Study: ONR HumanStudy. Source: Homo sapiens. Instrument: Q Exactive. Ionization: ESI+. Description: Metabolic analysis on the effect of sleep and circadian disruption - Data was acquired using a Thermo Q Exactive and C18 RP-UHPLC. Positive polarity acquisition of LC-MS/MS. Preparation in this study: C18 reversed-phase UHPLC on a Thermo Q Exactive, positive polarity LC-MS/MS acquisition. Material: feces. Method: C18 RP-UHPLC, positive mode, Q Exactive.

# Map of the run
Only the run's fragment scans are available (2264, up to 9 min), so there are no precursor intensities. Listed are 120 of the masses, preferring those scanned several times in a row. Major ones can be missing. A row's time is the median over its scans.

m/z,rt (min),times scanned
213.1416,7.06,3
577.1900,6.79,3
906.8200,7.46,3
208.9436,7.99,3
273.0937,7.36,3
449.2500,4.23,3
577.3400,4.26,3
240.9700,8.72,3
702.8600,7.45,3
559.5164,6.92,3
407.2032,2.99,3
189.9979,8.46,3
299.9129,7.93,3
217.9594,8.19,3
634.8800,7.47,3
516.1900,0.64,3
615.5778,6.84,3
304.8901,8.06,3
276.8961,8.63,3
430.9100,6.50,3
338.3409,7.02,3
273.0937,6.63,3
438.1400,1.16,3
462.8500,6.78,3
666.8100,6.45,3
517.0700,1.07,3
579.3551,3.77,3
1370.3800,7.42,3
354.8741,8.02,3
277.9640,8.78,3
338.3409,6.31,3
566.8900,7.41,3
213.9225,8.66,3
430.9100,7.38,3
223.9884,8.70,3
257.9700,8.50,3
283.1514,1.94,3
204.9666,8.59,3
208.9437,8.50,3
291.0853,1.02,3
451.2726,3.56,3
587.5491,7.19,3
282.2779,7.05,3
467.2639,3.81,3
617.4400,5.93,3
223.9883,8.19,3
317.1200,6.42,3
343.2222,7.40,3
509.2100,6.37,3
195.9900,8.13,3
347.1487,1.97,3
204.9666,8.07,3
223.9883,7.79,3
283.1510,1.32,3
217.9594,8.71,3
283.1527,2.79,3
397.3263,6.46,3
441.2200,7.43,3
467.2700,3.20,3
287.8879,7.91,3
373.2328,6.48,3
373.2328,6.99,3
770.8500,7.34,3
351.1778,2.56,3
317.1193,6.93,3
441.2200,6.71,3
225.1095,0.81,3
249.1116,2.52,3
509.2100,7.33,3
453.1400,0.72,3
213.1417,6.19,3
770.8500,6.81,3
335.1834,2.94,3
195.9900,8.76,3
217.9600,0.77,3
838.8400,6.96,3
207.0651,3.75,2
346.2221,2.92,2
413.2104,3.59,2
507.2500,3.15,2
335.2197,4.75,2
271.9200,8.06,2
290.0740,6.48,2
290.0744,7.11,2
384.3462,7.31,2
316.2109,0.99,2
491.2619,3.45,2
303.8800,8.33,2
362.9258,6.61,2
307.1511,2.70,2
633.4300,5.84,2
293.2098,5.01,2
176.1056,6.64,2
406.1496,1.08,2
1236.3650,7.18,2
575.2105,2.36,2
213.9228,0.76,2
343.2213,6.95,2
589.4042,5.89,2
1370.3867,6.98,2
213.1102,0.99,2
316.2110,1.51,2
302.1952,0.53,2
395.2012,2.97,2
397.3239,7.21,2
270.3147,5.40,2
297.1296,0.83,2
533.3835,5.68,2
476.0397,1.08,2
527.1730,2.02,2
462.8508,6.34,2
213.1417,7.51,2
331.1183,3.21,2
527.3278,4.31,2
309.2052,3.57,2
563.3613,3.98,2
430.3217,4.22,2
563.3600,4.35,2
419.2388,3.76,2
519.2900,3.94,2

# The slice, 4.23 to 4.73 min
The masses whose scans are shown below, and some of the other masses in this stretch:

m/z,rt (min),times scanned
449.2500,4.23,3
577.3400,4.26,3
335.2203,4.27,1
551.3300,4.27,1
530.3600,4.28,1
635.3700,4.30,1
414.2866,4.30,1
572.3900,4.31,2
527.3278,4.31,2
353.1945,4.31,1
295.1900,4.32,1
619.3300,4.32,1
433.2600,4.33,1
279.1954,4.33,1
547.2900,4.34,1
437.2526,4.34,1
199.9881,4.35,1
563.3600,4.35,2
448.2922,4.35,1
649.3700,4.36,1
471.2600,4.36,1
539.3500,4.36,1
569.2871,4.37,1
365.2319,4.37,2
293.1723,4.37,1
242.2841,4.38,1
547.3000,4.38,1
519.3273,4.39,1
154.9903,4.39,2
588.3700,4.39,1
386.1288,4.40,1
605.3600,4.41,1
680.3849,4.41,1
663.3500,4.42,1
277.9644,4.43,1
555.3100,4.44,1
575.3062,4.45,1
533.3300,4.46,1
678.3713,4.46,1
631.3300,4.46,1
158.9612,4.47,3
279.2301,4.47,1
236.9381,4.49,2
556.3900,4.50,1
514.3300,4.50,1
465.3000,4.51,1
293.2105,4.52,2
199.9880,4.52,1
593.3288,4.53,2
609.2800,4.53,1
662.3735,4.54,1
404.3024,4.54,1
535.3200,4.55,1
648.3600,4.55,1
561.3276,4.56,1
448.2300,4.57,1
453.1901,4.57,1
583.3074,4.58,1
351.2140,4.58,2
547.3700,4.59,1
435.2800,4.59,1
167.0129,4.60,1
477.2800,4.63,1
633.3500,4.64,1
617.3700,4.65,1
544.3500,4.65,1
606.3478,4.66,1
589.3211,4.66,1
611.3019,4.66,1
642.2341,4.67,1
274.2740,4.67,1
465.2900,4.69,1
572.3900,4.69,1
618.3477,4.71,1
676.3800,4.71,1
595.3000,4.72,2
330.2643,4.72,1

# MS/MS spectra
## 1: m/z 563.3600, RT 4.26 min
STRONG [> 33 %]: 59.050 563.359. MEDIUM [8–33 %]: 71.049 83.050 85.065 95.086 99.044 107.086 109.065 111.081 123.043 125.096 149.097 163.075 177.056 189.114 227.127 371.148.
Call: By mass alone: 107.086 C8H11+, 95.086 C7H11+, 59.050 C3H7O+. Candidate ion formulas, none certain: C32H51O8+, score 0.12.

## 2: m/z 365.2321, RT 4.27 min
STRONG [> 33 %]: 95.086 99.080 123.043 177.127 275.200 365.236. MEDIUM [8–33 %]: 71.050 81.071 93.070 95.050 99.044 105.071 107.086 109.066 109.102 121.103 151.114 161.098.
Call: Ion formula probably C21H33O5+.
Peaks:
- 365.236 C21H33O5+ (precursor)
- 275.200 C18H27O2+
- 177.127 C12H17O+
- 123.043 C7H7O2+
- 121.103 C9H13+
- 109.102 C8H13+
- 109.066 C7H9O+
- 107.086 C8H11+
- 105.071 C8H9+
- 99.080 C6H11O+
- 99.044 C5H7O2+
- 95.086 C7H11+
- 95.050 C6H7O+
- 93.070 C7H9+
- 81.071 C6H9+
- 71.050 C4H7O+

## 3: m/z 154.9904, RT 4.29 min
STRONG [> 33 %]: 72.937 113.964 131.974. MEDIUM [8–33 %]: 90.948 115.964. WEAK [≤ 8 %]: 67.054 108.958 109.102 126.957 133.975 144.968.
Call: Likely inorganic or metal-containing ion.

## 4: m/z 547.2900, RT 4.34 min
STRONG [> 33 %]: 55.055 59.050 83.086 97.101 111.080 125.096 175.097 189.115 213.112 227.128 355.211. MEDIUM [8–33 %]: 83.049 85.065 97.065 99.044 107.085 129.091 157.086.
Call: By mass alone: 97.101 C7H13+, 83.086 C6H11+, 59.050 C3H7O+, 55.055 C4H7+. Candidate ion formulas, none certain: C30H43O9+, score 0.19.

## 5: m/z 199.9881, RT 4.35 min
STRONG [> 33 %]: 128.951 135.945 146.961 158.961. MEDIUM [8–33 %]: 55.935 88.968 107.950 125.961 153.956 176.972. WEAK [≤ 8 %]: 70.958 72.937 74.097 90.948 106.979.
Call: Likely inorganic or metal-containing ion.

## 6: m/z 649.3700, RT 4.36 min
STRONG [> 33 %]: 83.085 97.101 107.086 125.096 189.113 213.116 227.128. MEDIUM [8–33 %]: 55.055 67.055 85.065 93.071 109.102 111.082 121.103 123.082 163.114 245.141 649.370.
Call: By mass alone: 121.103 C9H13+, 111.082 C7H11O+, 109.102 C8H13+, 107.086 C8H11+, 97.101 C7H13+, 93.071 C7H9+, 83.085 C6H11+, 67.055 C5H7+, 55.055 C4H7+.

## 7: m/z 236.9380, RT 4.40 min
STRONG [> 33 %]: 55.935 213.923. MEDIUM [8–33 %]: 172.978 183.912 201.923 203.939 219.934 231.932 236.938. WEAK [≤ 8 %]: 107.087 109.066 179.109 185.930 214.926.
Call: Likely inorganic or metal-containing ion.

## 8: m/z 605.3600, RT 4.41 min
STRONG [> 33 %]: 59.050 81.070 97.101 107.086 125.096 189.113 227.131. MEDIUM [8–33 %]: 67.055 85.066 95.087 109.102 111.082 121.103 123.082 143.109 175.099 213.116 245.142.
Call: C30H53O12+; most likely C30H52O12 as [M+H]+. No structure assigned.
Peaks:
- 189.113 C9H17O4+
- 121.103 C9H13+
- 111.082 C7H11O+
- 109.102 C8H13+
- 107.086 C8H11+
- 97.101 C7H13+
- 95.087 C7H11+
- 85.066 C5H9O+
- 81.070 C6H9+
- 67.055 C5H7+
- 59.050 C3H7O+

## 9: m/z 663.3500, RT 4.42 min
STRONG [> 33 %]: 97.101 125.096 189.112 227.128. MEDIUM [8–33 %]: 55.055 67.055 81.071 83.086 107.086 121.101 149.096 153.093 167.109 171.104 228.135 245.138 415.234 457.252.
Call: C32H55O14+; most likely C32H54O14 as [M+H]+. No structure assigned.
Peaks:
- 415.234 C21H35O8+
- 245.138 C12H21O5+
- 227.128 C12H19O4+
- 189.112 C9H17O4+
- 149.096 C10H13O+
- 121.101 C9H13+
- 107.086 C8H11+
- 97.101 C7H13+
- 83.086 C6H11+
- 81.071 C6H9+
- 67.055 C5H7+
- 55.055 C4H7+

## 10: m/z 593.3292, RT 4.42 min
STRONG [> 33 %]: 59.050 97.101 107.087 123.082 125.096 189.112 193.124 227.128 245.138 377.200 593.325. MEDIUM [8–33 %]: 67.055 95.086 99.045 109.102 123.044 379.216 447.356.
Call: By mass alone: 109.102 C8H13+, 107.087 C8H11+, 97.101 C7H13+, 95.086 C7H11+, 67.055 C5H7+, 59.050 C3H7O+.

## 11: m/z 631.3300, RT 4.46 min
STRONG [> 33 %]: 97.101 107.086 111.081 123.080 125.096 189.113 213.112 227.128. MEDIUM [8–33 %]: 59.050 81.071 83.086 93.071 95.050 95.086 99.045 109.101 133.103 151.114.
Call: By mass alone: 109.101 C8H13+, 107.086 C8H11+, 97.101 C7H13+, 95.086 C7H11+, 93.071 C7H9+, 83.086 C6H11+, 81.071 C6H9+, 59.050 C3H7O+.

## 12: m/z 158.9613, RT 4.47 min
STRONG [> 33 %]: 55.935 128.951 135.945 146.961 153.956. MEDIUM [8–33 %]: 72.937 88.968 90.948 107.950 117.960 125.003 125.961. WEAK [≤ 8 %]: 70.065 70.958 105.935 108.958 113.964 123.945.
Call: Likely salt cluster ion.

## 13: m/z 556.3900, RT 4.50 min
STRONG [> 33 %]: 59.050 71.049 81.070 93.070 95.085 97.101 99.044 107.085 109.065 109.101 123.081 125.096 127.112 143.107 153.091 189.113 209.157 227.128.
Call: By mass alone: 97.101 C7H13+, 81.070 C6H9+, 59.050 C3H7O+.

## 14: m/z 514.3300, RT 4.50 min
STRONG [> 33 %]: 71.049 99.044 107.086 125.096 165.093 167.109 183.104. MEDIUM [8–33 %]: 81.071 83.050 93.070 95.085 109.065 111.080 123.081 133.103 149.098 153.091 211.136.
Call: Ion formula probably C27H48NO8+.
Peaks:
- 153.091 C9H13O2+
- 111.080 C7H11O+
- 109.065 C7H9O+
- 107.086 C8H11+
- 99.044 C5H7O2+
- 95.085 C7H11+
- 93.070 C7H9+
- 83.050 C5H7O+
- 81.071 C6H9+
- 71.049 C4H7O+

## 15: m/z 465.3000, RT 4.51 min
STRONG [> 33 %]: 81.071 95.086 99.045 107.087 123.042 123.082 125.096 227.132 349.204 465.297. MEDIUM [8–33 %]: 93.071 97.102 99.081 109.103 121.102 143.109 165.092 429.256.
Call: By mass alone: 121.102 C9H13+, 109.103 C8H13+, 107.087 C8H11+, 97.102 C7H13+, 95.086 C7H11+, 93.071 C7H9+, 81.071 C6H9+.

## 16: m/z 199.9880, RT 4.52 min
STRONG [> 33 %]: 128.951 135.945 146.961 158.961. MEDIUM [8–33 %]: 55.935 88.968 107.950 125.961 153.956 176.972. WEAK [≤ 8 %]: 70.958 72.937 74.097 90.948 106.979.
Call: Likely inorganic or metal-containing ion.

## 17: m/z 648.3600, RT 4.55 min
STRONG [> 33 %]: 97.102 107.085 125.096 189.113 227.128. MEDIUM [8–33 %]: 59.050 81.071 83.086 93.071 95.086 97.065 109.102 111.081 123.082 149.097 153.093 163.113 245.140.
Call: By mass alone: 109.102 C8H13+, 97.102 C7H13+, 95.086 C7H11+, 93.071 C7H9+, 83.086 C6H11+, 81.071 C6H9+, 59.050 C3H7O+. Candidate ion formulas, none certain: C31H54NO13+, score 0.14.

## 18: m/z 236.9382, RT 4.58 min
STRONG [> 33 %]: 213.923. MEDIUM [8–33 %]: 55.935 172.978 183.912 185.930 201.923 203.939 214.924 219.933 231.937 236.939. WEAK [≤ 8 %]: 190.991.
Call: Likely inorganic or metal-containing ion.

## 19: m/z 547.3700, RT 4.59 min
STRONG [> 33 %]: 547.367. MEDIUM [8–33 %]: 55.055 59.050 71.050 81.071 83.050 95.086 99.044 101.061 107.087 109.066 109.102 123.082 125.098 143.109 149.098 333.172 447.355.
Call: By mass alone: 109.102 C8H13+, 107.087 C8H11+, 95.086 C7H11+, 81.071 C6H9+, 59.050 C3H7O+, 55.055 C4H7+.

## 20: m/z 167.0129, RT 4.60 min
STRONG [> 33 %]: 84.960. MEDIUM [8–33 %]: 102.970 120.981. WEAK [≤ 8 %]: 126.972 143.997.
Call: Likely inorganic or metal-containing ion.

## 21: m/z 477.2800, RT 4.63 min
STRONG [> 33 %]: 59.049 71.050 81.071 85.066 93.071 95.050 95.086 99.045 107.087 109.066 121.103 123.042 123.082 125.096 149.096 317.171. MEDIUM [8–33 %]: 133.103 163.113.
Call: By mass alone: 121.103 C9H13+, 109.066 C7H9O+, 107.087 C8H11+, 95.086 C7H11+, 93.071 C7H9+, 81.071 C6H9+, 59.049 C3H7O+. Candidate ion formulas, none certain: C22H41N2O9+, score 0.11.

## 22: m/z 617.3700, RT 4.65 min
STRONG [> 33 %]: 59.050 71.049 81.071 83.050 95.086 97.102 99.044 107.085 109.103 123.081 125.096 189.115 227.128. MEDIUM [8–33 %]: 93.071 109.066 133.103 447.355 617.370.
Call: By mass alone: 109.103 C8H13+, 109.066 C7H9O+, 97.102 C7H13+, 95.086 C7H11+, 93.071 C7H9+, 81.071 C6H9+, 59.050 C3H7O+.

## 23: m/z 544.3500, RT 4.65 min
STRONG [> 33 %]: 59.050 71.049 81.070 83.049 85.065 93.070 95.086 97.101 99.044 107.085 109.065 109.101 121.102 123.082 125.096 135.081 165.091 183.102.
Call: Ion formula probably C28H50NO9+.
Peaks:
- 183.102 C10H15O3+
- 165.091 C10H13O2+
- 135.081 C9H11O+
- 121.102 C9H13+
- 109.101 C8H13+
- 109.065 C7H9O+
- 107.085 C8H11+
- 99.044 C5H7O2+
- 97.101 C7H13+
- 95.086 C7H11+
- 93.070 C7H9+
- 85.065 C5H9O+
- 83.049 C5H7O+
- 81.070 C6H9+
- 71.049 C4H7O+
- 59.050 C3H7O+

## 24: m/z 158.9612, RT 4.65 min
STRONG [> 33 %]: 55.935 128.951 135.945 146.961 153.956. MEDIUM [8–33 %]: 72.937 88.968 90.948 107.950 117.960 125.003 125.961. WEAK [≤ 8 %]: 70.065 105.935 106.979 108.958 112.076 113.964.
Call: Likely inorganic or metal-containing ion.

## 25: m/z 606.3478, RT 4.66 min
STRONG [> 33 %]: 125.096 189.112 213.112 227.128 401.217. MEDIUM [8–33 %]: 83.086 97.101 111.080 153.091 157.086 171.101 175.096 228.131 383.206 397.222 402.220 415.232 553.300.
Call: Ion formula probably C29H52NO12+.
Peaks:
- 553.300 C29H45O10+
- 415.232 C21H35O8+
- 401.217 C20H33O8+
- 397.222 C21H33O7+
- 383.206 C20H31O7+
- 227.128 C12H19O4+
- 213.112 C11H17O4+
- 189.112 C9H17O4+
- 175.096 C8H15O4+
- 171.101 C9H15O3+
- 157.086 C8H13O3+
- 153.091 C9H13O2+
- 111.080 C7H11O+
- 97.101 C7H13+
- 83.086 C6H11+

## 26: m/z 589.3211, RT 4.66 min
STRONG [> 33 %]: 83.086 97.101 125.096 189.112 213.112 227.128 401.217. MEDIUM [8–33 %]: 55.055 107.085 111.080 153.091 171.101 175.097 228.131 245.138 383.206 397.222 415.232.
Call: Ion formula probably C29H49O12+.
Peaks:
- 415.232 C21H35O8+
- 401.217 C20H33O8+
- 397.222 C21H33O7+
- 383.206 C20H31O7+
- 245.138 C12H21O5+
- 227.128 C12H19O4+
- 213.112 C11H17O4+
- 189.112 C9H17O4+
- 175.097 C8H15O4+
- 171.101 C9H15O3+
- 153.091 C9H13O2+
- 111.080 C7H11O+
- 107.085 C8H11+
- 97.101 C7H13+
- 83.086 C6H11+
- 55.055 C4H7+

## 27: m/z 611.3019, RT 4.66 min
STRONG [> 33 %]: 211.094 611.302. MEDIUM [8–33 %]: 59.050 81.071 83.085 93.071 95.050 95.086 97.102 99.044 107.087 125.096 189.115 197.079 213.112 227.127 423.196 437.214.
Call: Ion formula probably C29H48NaO12+.
Peaks:
- 611.302 C29H48NaO12+ (precursor)
- 423.196 C20H32NaO8+
- 213.112 C11H17O4+
- 107.087 C8H11+
- 99.044 C5H7O2+
- 97.102 C7H13+
- 95.086 C7H11+
- 95.050 C6H7O+
- 93.071 C7H9+
- 83.085 C6H11+
- 81.071 C6H9+
- 59.050 C3H7O+

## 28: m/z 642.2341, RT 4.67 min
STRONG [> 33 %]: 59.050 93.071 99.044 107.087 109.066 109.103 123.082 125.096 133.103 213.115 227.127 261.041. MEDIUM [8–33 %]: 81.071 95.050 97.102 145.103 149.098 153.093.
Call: By mass alone: 109.103 C8H13+, 109.066 C7H9O+, 107.087 C8H11+, 97.102 C7H13+, 93.071 C7H9+, 81.071 C6H9+, 59.050 C3H7O+.

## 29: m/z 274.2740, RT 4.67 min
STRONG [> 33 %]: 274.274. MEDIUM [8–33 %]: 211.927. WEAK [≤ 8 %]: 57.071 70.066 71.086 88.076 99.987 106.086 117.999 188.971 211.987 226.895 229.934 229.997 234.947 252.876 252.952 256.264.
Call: Composition C16H36NO2+; not identified further.

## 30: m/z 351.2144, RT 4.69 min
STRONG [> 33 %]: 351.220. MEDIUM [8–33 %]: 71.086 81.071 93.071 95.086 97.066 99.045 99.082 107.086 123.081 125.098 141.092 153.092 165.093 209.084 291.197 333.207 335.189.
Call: C20H31O5+; most likely C20H30O5 as [M+H]+. No structure assigned.
Peaks:
- 351.220 C20H31O5+ (precursor)
- 333.207 C20H29O4+
- 291.197 C18H27O3+
- 153.092 C9H13O2+
- 141.092 C8H13O2+
- 107.086 C8H11+
- 99.082 C6H11O+
- 99.045 C5H7O2+
- 97.066 C6H9O+
- 95.086 C7H11+
- 93.071 C7H9+
- 81.071 C6H9+
- 71.086 C5H11+

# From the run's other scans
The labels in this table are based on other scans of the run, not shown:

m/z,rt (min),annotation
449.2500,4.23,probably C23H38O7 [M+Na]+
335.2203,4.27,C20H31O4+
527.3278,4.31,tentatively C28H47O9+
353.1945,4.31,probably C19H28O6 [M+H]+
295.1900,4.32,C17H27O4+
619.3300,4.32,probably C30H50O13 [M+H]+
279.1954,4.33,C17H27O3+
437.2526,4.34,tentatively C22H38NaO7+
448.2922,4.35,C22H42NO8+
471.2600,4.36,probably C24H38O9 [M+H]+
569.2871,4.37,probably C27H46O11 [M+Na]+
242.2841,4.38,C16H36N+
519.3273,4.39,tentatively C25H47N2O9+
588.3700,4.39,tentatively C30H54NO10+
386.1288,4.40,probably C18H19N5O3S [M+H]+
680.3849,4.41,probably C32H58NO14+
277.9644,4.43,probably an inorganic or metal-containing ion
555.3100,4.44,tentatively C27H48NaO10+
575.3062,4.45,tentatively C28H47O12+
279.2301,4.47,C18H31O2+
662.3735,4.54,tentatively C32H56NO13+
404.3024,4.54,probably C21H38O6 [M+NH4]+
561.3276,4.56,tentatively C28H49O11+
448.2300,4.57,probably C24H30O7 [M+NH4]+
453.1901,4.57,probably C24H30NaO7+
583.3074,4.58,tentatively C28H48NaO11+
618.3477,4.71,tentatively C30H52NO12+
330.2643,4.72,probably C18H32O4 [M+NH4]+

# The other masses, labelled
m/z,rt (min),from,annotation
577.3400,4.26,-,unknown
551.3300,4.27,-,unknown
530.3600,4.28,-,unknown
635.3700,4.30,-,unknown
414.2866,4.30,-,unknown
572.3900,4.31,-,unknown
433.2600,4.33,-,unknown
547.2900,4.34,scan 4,unknown
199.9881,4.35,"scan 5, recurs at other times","probably an inorganic or metal-containing ion (perhaps background, or a peak's tail)"
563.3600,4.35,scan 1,unknown
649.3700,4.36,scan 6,unknown
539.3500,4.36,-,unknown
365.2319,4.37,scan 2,tentatively C21H33O5+
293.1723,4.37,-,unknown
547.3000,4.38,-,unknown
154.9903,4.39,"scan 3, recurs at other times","probably an inorganic or metal-containing ion (perhaps background, or a peak's tail)"
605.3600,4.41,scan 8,probably C30H52O12 [M+H]+
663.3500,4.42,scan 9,probably C32H54O14 [M+H]+
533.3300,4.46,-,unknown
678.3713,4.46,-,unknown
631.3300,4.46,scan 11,unknown
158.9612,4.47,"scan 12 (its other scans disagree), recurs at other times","probably a salt cluster ion (perhaps background, or a peak's tail)"
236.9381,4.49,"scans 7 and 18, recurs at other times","probably an inorganic or metal-containing ion (perhaps background, or a peak's tail)"
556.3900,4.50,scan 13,unknown
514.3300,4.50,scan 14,tentatively C27H48NO8+
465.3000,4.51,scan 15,unknown
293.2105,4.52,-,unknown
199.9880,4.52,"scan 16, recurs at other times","probably an inorganic or metal-containing ion (perhaps background, or a peak's tail)"
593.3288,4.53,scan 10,unknown
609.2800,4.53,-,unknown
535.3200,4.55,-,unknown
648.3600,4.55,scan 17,unknown
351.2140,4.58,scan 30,probably C20H30O5 [M+H]+
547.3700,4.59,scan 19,unknown
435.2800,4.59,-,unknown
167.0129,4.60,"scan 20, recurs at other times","probably an inorganic or metal-containing ion (perhaps background, or a peak's tail)"
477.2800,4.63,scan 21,unknown
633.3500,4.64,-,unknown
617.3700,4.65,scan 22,unknown
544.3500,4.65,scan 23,tentatively C28H50NO9+
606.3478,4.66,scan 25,tentatively C29H52NO12+
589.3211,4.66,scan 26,tentatively C29H49O12+
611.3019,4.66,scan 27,tentatively C29H48NaO12+
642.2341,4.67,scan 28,unknown
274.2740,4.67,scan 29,probably C16H36NO2+
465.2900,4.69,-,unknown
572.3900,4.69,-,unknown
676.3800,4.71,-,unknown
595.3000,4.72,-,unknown